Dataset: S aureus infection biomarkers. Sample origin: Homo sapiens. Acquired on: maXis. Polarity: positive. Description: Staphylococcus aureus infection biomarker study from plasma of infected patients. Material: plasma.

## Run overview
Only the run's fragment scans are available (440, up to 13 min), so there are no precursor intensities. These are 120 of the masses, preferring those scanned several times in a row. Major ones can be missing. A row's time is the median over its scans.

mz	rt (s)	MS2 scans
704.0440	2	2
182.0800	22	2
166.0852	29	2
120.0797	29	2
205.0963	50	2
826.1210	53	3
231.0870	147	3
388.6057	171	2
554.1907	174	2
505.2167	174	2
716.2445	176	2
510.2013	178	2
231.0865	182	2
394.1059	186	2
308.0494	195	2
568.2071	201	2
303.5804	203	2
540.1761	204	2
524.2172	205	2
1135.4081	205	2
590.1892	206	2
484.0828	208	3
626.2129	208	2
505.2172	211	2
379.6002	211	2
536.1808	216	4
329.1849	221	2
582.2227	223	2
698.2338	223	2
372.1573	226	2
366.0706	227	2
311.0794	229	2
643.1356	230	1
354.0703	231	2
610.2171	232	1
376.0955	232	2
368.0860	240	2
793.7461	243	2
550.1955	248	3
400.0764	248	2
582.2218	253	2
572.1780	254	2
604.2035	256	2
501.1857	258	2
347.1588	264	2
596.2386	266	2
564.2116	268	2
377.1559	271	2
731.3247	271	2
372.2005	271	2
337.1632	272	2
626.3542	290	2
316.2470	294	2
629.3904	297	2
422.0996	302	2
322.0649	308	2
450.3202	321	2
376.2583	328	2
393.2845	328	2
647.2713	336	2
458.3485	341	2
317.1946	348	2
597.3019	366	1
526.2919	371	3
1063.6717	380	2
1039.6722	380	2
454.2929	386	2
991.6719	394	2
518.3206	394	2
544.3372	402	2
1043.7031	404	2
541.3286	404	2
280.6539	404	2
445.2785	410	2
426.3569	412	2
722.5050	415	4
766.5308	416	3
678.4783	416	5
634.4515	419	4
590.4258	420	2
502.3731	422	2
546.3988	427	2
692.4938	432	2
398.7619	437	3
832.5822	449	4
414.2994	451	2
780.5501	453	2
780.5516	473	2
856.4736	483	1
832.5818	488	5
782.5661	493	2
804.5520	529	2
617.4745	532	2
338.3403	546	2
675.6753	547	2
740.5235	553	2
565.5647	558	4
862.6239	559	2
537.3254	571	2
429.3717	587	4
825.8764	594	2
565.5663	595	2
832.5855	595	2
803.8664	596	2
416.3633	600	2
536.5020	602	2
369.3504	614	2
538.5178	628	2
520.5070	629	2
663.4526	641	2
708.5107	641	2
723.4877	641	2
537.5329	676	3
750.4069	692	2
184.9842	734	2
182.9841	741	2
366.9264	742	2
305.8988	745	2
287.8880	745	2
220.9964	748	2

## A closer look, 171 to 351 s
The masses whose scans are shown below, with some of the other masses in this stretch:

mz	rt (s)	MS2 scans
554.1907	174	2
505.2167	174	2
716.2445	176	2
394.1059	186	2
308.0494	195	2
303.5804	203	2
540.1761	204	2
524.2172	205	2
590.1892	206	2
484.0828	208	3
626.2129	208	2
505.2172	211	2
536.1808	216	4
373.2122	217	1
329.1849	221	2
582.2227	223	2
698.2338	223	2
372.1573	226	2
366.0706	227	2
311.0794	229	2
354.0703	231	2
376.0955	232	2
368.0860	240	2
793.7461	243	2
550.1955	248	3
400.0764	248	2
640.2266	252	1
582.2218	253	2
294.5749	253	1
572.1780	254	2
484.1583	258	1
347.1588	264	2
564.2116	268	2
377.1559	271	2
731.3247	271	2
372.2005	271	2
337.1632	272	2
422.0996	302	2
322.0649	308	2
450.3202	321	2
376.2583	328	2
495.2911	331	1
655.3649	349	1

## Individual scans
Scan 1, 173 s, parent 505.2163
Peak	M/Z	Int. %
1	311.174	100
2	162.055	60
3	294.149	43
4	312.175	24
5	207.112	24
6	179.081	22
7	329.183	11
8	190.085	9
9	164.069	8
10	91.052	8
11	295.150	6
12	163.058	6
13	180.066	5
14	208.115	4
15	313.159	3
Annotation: [M+H]+ of C25H32N2O9; a weak lead is CC(CCc1ccccc1)NCC(OC1OC(C(=O)O)C(O)C(O)C1O)c1ccc(O)c(C(N)=O)c1 or something close to it. Estimated probability 0.52. Class: Organooxygen compounds.
Peaks:
- 162.055: C9H8NO2+
- 164.069: C9H10NO2+
- 179.081: C9H11N2O2+
- 190.085: C11H12NO2+
- 207.112: C11H15N2O2+
- 294.149: C19H20NO2+
- 311.174: C19H23N2O2+
- 329.183: C19H25N2O3+
Structure candidates for C25H32N2O9 [M+H]+, most likely first:
- CC(CCc1ccccc1)NCC(OC1OC(C(=O)O)C(O)C(O)C1O)c1ccc(O)c(C(N)=O)c1: 0.33
- other: 0.67

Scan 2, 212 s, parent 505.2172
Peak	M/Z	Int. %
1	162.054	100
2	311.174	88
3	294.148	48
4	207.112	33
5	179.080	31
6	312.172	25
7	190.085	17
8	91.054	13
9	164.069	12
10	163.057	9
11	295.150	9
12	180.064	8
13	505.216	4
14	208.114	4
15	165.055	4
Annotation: [M+H]+ of C25H32N2O9; a weak lead is CC(CCc1ccccc1)NCC(OC1OC(C(=O)O)C(O)C(O)C1O)c1ccc(O)c(C(N)=O)c1 or something close to it. Estimated probability 0.52. Class: Organooxygen compounds.
Peaks:
- 91.054: C7H7+
- 162.054: C9H8NO2+
- 164.069: C9H10NO2+
- 179.080: C9H11N2O2+
- 180.064: C9H10NO3+
- 190.085: C11H12NO2+
- 207.112: C11H15N2O2+
- 294.148: C19H20NO2+
- 311.174: C19H23N2O2+
- 312.172: C23H22N+
- 505.216: C25H33N2O9+ precursor
Structure candidates for C25H32N2O9 [M+H]+, most likely first:
- CC(CCc1ccccc1)NCC(OC1OC(C(=O)O)C(O)C(O)C1O)c1ccc(O)c(C(N)=O)c1: 0.33
- other: 0.67

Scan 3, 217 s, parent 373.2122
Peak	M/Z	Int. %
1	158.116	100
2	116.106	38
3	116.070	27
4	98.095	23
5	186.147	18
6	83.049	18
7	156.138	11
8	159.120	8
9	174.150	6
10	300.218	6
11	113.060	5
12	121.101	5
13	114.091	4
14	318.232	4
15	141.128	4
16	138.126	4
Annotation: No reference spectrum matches. Formula candidates: C21H29N2O4+ 0.27. Small ions: 156.138 C9H18NO+, 116.070 C5H10NO2+, 113.060 C6H9O2+, 98.095 C6H12N+.

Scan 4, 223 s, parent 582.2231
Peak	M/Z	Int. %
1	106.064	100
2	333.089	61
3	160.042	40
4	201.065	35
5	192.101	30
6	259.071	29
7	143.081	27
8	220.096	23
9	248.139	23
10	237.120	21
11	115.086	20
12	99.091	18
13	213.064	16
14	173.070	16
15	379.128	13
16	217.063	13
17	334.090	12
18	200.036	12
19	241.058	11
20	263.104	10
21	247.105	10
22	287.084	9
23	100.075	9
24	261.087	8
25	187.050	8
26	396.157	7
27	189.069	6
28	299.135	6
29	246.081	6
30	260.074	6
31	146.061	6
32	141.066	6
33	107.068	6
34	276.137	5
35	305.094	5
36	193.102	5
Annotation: Ion C25H36N5O9S+, likely [M+H]+ of C25H35N5O9S; structure open. Estimated probability 0.75.
Peaks:
- 99.091: C5H11N2+
- 100.075: C5H10NO+
- 106.064: C7H8N+
- 115.086: C5H11N2O+
- 141.066: C6H9N2O2+
- 143.081: C6H11N2O2+
- 160.042: C6H10NO2S+
- 173.070: C10H9N2O+
- 187.050: C10H7N2O2+
- 192.101: C11H14NO2+
- 200.036: C8H10NO3S+
- 220.096: C12H14NO3+
- 396.157: C18H26N3O5S+
Structure candidates for C25H35N5O9S [M+H]+, most likely first:
- CCOC(=O)C(NC(=O)C(NC(=O)NCCN(CC)C(=O)C(=O)O)c1ccccc1)C1NC(C(=O)O)C(C)(C)S1 (in silico): 0.15
- other: 0.85

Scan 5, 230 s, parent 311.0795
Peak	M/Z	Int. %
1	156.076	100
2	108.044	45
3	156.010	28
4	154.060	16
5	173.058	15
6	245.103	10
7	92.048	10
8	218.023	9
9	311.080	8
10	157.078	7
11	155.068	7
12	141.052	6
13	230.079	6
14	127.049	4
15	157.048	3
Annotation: [M+H]+ of C12H14N4O4S, probably Sulfadimethoxine, COc1cc(NS(=O)(=O)c2ccc(N)cc2)nc(OC)n1. Estimated probability 0.79. Class: Benzene and substituted derivatives.
Peaks:
- 92.048: C6H6N+ from *c1ccc(N)cc1
- 108.044: C6H6NO+
- 154.060: C6H8N3O2+ from *Nc1cc(OC)nc(OC)n1
- 156.010: C6H6NO2S+ from *S(=O)(=O)c1ccc(N)cc1
- 156.076: C6H10N3O2+ from *Nc1cc(OC)nc(OC)n1
- 218.023: C6H8N3O4S+ from *S(=O)(=O)Nc1cc(OC)nc(OC)n1
- 245.103: C12H13N4O2+ loss of H2O2S
- 311.080: C12H15N4O4S+ precursor
Structure candidates for C12H14N4O4S [M+H]+, most likely first:
- Sulfadimethoxine, COc1cc(NS(=O)(=O)c2ccc(N)cc2)nc(OC)n1: 0.79
- sulphamoprine, COc1cc(OC)nc(NS(=O)(=O)c2ccc(N)cc2)n1: 0.09
- Sulfadoxine, COc1ncnc(NS(=O)(=O)c2ccc(N)cc2)c1OC: 0.05
- other: 0.07

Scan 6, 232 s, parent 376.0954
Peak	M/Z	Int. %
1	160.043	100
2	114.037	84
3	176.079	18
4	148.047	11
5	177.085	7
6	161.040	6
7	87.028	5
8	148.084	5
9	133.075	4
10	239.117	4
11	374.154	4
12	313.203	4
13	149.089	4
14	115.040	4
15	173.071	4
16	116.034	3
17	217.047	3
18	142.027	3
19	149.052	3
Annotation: Ion C17H18N3O5S+, likely [M+H]+ of C17H17N3O5S; structure open. Estimated probability 0.71.
Peaks:
- 114.037: C5H8NS+
- 133.075: C8H9N2+
- 160.043: C6H10NO2S+
- 239.117: C15H15N2O+
Structure candidates for C17H17N3O5S [M+H]+, most likely first:
- CC1(C)SC2C(NC(=O)C(N=C=O)c3ccccc3)C(=O)N2C1C(=O)O: 0.46
- CC1(C)SC2C(N3C(=O)NC(c4ccccc4)C3=O)C(=O)N2C1C(=O)O: 0.08
- other: 0.46

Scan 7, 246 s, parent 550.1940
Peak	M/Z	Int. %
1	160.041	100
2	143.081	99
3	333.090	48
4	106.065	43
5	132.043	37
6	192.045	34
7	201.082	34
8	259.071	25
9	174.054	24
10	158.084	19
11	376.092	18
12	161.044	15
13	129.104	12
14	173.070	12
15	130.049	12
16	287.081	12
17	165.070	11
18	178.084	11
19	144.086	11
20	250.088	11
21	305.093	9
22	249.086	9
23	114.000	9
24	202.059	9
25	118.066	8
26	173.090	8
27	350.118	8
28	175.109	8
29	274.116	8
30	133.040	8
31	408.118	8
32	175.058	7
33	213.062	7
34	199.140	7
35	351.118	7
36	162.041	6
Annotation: Best ion formula, uncertain: C24H32N5O8S+. Estimated probability 0.59.
Peaks:
- 106.065: C7H8N+
- 114.000: C4H4NOS+
- 130.049: C5H8NO3+
- 132.043: C8H6NO+
- 143.081: C6H11N2O2+
- 158.084: C10H10N2+•
- 160.041: C6H10NO2S+
- 162.041: C6H4N5O+
- 165.070: C13H9+
- 173.070: C10H9N2O+
- 173.090: C7H13N2O3+
- 174.054: C10H8NO2+
- 178.084: C8H10N4O+•
- 249.086: C12H13N2O4+
- 250.088: C13H16NO2S+
- 259.071: C13H11N2O4+
- 350.118: C21H20NO2S+
Structure candidates for C24H31N5O8S [M+H]+, most likely first:
- CCN(CCCNC(=O)NC(C(=O)NC1C(=O)N2C1SC(C)(C)C2C(=O)O)c1ccccc1)C(=O)C(=O)O (in silico): 0.09
- CCN(CCNC(=O)NC(C(=O)NC1C(=O)N2C1SC(C)(C)C2C(=O)O)c1ccccc1)C(=O)C(=O)OC (in silico): 0.04
- other: 0.87

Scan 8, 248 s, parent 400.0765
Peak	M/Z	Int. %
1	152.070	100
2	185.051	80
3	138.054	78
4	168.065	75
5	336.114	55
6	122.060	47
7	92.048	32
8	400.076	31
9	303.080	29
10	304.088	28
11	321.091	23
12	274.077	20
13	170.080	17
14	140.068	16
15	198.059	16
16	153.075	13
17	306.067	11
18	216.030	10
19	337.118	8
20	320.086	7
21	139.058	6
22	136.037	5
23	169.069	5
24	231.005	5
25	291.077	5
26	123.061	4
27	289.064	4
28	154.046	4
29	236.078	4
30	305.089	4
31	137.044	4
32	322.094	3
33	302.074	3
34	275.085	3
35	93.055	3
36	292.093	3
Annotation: [M+H]+ of C16H15F2N3O5S, probably COc1ccnc(CS(=O)(=O)c2nc3ccc(OC(F)F)cc3[nH]2)c1OC. Estimated probability 0.80. Class: Benzimidazoles.
Peaks:
- 92.048: C6H6N+
- 138.054: C7H8NO2+ from *c1nccc(OC)c1OC
- 231.005: C7H7N2O5S+
- 274.077: C14H10F2N3O+
- 306.067: C14H10F2N3O3+ loss of C2H6O2S
- 336.114: C16H16F2N3O3+ loss of O2S
- 400.076: C16H16F2N3O5S+ precursor
Structure candidates for C16H15F2N3O5S [M+H]+, most likely first:
- COc1ccnc(CS(=O)(=O)c2nc3ccc(OC(F)F)cc3[nH]2)c1OC: 0.80
- other: 0.20

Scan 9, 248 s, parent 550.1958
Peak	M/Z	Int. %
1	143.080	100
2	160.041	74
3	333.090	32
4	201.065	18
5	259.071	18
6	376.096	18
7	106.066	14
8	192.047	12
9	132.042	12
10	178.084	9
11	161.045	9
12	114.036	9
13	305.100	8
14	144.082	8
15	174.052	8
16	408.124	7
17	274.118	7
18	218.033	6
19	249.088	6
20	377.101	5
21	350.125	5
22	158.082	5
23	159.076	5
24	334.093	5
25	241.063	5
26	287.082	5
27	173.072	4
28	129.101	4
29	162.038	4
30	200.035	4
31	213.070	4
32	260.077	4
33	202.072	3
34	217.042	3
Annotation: [M+H]+ of C24H31N5O8S; a weak lead is CCN1CCN(C(=O)NC(C(=O)NC(C(=O)OC)C2NC(C(=O)O)C(C)(C)S2)c2ccccc2)C(=O)C1=O or something close to it. Estimated probability 0.63. Class: Carboxylic acids and derivatives.
Peaks:
- 114.036: C5H8NS+
- 129.101: C6H13N2O+
- 132.042: C6H4N4+•
- 143.080: C6H11N2O2+
- 159.076: C6H11N2O3+
- 160.041: C6H10NO2S+
- 192.047: C10H10NOS+

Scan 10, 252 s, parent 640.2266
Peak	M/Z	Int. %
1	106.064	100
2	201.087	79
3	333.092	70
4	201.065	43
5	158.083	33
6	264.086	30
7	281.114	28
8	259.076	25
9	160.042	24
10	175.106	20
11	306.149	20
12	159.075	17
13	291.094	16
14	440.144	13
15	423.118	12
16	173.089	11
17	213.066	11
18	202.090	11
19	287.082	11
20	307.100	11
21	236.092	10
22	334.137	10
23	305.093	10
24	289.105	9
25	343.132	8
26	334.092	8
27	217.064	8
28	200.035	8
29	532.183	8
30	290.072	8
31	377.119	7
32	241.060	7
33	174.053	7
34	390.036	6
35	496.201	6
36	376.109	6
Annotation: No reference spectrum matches. No formula scored well. Small ions: 159.075 C6H11N2O3+, 106.064 C7H8N+.

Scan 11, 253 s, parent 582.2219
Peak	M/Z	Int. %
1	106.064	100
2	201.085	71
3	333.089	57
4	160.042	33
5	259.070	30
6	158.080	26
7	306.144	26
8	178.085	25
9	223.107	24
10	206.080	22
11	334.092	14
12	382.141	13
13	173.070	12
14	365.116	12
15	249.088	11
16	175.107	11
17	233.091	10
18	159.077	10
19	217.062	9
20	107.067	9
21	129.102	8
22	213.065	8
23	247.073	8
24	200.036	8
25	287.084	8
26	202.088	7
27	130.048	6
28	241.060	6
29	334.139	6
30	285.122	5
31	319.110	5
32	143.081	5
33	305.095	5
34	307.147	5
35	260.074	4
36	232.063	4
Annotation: Best ion formula, uncertain: C25H36N5O9S+. Estimated probability 0.69.
Peaks:
- 106.064: C7H8N+
- 129.102: C6H13N2O+
- 130.048: C5H8NO3+
- 143.081: C6H11N2O2+
- 158.080: C7H12NO3+
- 160.042: C6H10NO2S+
- 173.070: C10H9N2O+
- 175.107: C7H15N2O3+
- 178.085: C10H12NO2+
- 200.036: C8H10NO3S+
- 201.085: C8H13N2O4+
- 206.080: C11H12NO3+
- 223.107: C11H15N2O3+
- 233.091: C12H13N2O3+
- 306.144: C15H20N3O4+
- 365.116: C17H21N2O5S+
- 382.141: C17H24N3O5S+

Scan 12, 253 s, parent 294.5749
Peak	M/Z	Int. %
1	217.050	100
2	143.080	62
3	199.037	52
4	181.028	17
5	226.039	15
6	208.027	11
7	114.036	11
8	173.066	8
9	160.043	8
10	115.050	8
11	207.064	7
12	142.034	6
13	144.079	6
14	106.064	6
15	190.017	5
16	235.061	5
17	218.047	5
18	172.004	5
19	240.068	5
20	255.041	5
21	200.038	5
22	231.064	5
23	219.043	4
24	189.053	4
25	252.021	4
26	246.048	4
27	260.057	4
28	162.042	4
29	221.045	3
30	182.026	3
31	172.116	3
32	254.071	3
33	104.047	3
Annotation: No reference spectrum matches. No formula scored well.

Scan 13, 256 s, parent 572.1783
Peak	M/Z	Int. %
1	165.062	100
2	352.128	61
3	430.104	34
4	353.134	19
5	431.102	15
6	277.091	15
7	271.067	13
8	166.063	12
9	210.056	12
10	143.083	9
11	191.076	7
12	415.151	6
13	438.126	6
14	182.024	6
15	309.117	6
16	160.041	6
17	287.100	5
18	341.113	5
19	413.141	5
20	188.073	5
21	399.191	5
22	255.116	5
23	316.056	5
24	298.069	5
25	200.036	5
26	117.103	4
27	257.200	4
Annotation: [M+Na]+ of C24H31N5O8S; a weak lead is CCN1CCN(C(=O)NC(C(=O)NC(C(=O)OC)C2NC(C(=O)O)C(C)(C)S2)c2ccccc2)C(=O)C1=O or something close to it. Estimated probability 0.54.
Peaks:
- 117.103: C5H13N2O+
- 160.041: C6H10NO2S+
- 165.062: C6H10N2NaO2+
- 182.024: C6H9NNaO2S+
- 188.073: C8H14NO2S+
- 191.076: C5H11N4O4+
- 200.036: C8H10NO3S+
- 257.200: C17H25N2+

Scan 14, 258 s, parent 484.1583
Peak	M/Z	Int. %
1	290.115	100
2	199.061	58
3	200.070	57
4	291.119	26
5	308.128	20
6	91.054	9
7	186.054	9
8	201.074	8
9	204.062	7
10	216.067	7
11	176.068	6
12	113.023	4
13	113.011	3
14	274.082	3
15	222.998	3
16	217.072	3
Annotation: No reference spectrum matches. No formula scored well. Neutral losses: C6H8O6 to 308.128. Small ions: 91.054 C7H7+.

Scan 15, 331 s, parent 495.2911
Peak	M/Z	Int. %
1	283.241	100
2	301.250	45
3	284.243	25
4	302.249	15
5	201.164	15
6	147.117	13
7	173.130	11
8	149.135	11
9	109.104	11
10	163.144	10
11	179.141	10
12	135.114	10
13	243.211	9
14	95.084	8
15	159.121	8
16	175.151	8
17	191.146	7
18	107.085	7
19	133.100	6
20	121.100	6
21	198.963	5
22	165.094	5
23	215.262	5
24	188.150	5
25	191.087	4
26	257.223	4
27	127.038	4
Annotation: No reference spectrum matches. No formula scored well. Small ions: 147.117 C11H15+, 133.100 C10H13+, 121.100 C9H13+, 107.085 C8H11+.

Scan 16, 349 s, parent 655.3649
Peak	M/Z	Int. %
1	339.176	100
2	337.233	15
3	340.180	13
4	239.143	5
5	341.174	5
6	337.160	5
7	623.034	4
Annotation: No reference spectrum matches. Formula candidates: C32H56NaO12+ 0.25.

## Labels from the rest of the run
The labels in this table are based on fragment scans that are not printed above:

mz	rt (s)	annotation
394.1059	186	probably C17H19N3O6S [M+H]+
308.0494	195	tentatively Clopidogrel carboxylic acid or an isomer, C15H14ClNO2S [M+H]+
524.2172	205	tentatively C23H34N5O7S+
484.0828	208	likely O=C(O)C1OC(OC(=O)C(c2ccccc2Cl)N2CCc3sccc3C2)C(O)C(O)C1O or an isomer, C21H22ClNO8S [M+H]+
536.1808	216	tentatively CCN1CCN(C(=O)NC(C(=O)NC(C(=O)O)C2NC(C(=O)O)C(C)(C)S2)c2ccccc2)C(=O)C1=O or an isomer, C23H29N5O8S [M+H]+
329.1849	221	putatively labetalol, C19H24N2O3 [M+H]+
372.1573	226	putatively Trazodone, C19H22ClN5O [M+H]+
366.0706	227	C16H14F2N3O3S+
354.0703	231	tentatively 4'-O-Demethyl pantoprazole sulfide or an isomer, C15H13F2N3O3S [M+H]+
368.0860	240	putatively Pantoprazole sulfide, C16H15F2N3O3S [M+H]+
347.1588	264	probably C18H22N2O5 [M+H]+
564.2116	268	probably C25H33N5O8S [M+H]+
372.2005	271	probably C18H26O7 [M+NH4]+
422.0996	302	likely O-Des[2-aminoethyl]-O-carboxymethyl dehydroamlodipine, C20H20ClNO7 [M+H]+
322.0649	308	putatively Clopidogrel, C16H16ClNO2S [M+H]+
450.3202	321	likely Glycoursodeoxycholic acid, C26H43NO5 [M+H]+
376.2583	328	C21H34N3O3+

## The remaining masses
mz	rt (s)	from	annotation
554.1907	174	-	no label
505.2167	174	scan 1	tentatively CC(CCc1ccccc1)NCC(OC1OC(C(=O)O)C(O)C(O)C1O)c1ccc(O)c(C(N)=O)c1 or an isomer, C25H32N2O9 [M+H]+
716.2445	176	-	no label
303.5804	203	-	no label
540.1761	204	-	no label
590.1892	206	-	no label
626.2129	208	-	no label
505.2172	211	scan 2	tentatively CC(CCc1ccccc1)NCC(OC1OC(C(=O)O)C(O)C(O)C1O)c1ccc(O)c(C(N)=O)c1 or an isomer, C25H32N2O9 [M+H]+
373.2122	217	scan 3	no label
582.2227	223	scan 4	probably C25H35N5O9S [M+H]+
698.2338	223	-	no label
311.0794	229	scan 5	likely Sulfadimethoxine, C12H14N4O4S [M+H]+, often an added standard
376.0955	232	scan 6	probably C17H17N3O5S [M+H]+
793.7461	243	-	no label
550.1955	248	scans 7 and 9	tentatively CCN1CCN(C(=O)NC(C(=O)NC(C(=O)OC)C2NC(C(=O)O)C(C)(C)S2)c2ccccc2)C(=O)C1=O or an isomer, C24H31N5O8S [M+H]+
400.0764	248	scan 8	likely COc1ccnc(CS(=O)(=O)c2nc3ccc(OC(F)F)cc3[nH]2)c1OC, C16H15F2N3O5S [M+H]+
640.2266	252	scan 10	no label
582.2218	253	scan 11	tentatively C25H36N5O9S+
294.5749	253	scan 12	no label
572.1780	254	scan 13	tentatively CCN1CCN(C(=O)NC(C(=O)NC(C(=O)OC)C2NC(C(=O)O)C(C)(C)S2)c2ccccc2)C(=O)C1=O or an isomer, C24H31N5O8S [M+Na]+
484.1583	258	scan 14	no label
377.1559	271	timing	probably [M+Na]+ of the molecule that gives 372.2005 (C18H26O7)
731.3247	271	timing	probably [2M+Na]+ of the molecule that gives 372.2005 (C18H26O7)
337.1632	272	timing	probably [M+H-H2O]+ of the molecule that gives 372.2005 (C18H26O7)
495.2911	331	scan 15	no label
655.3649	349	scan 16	no label

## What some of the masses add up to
- At 271 s, 4 masses probably come from one molecule, C18H26O7: 372.2005 [M+NH4]+, 377.1559 [M+Na]+, 337.1632 [M+H-H2O]+ and 731.3247 [2M+Na]+.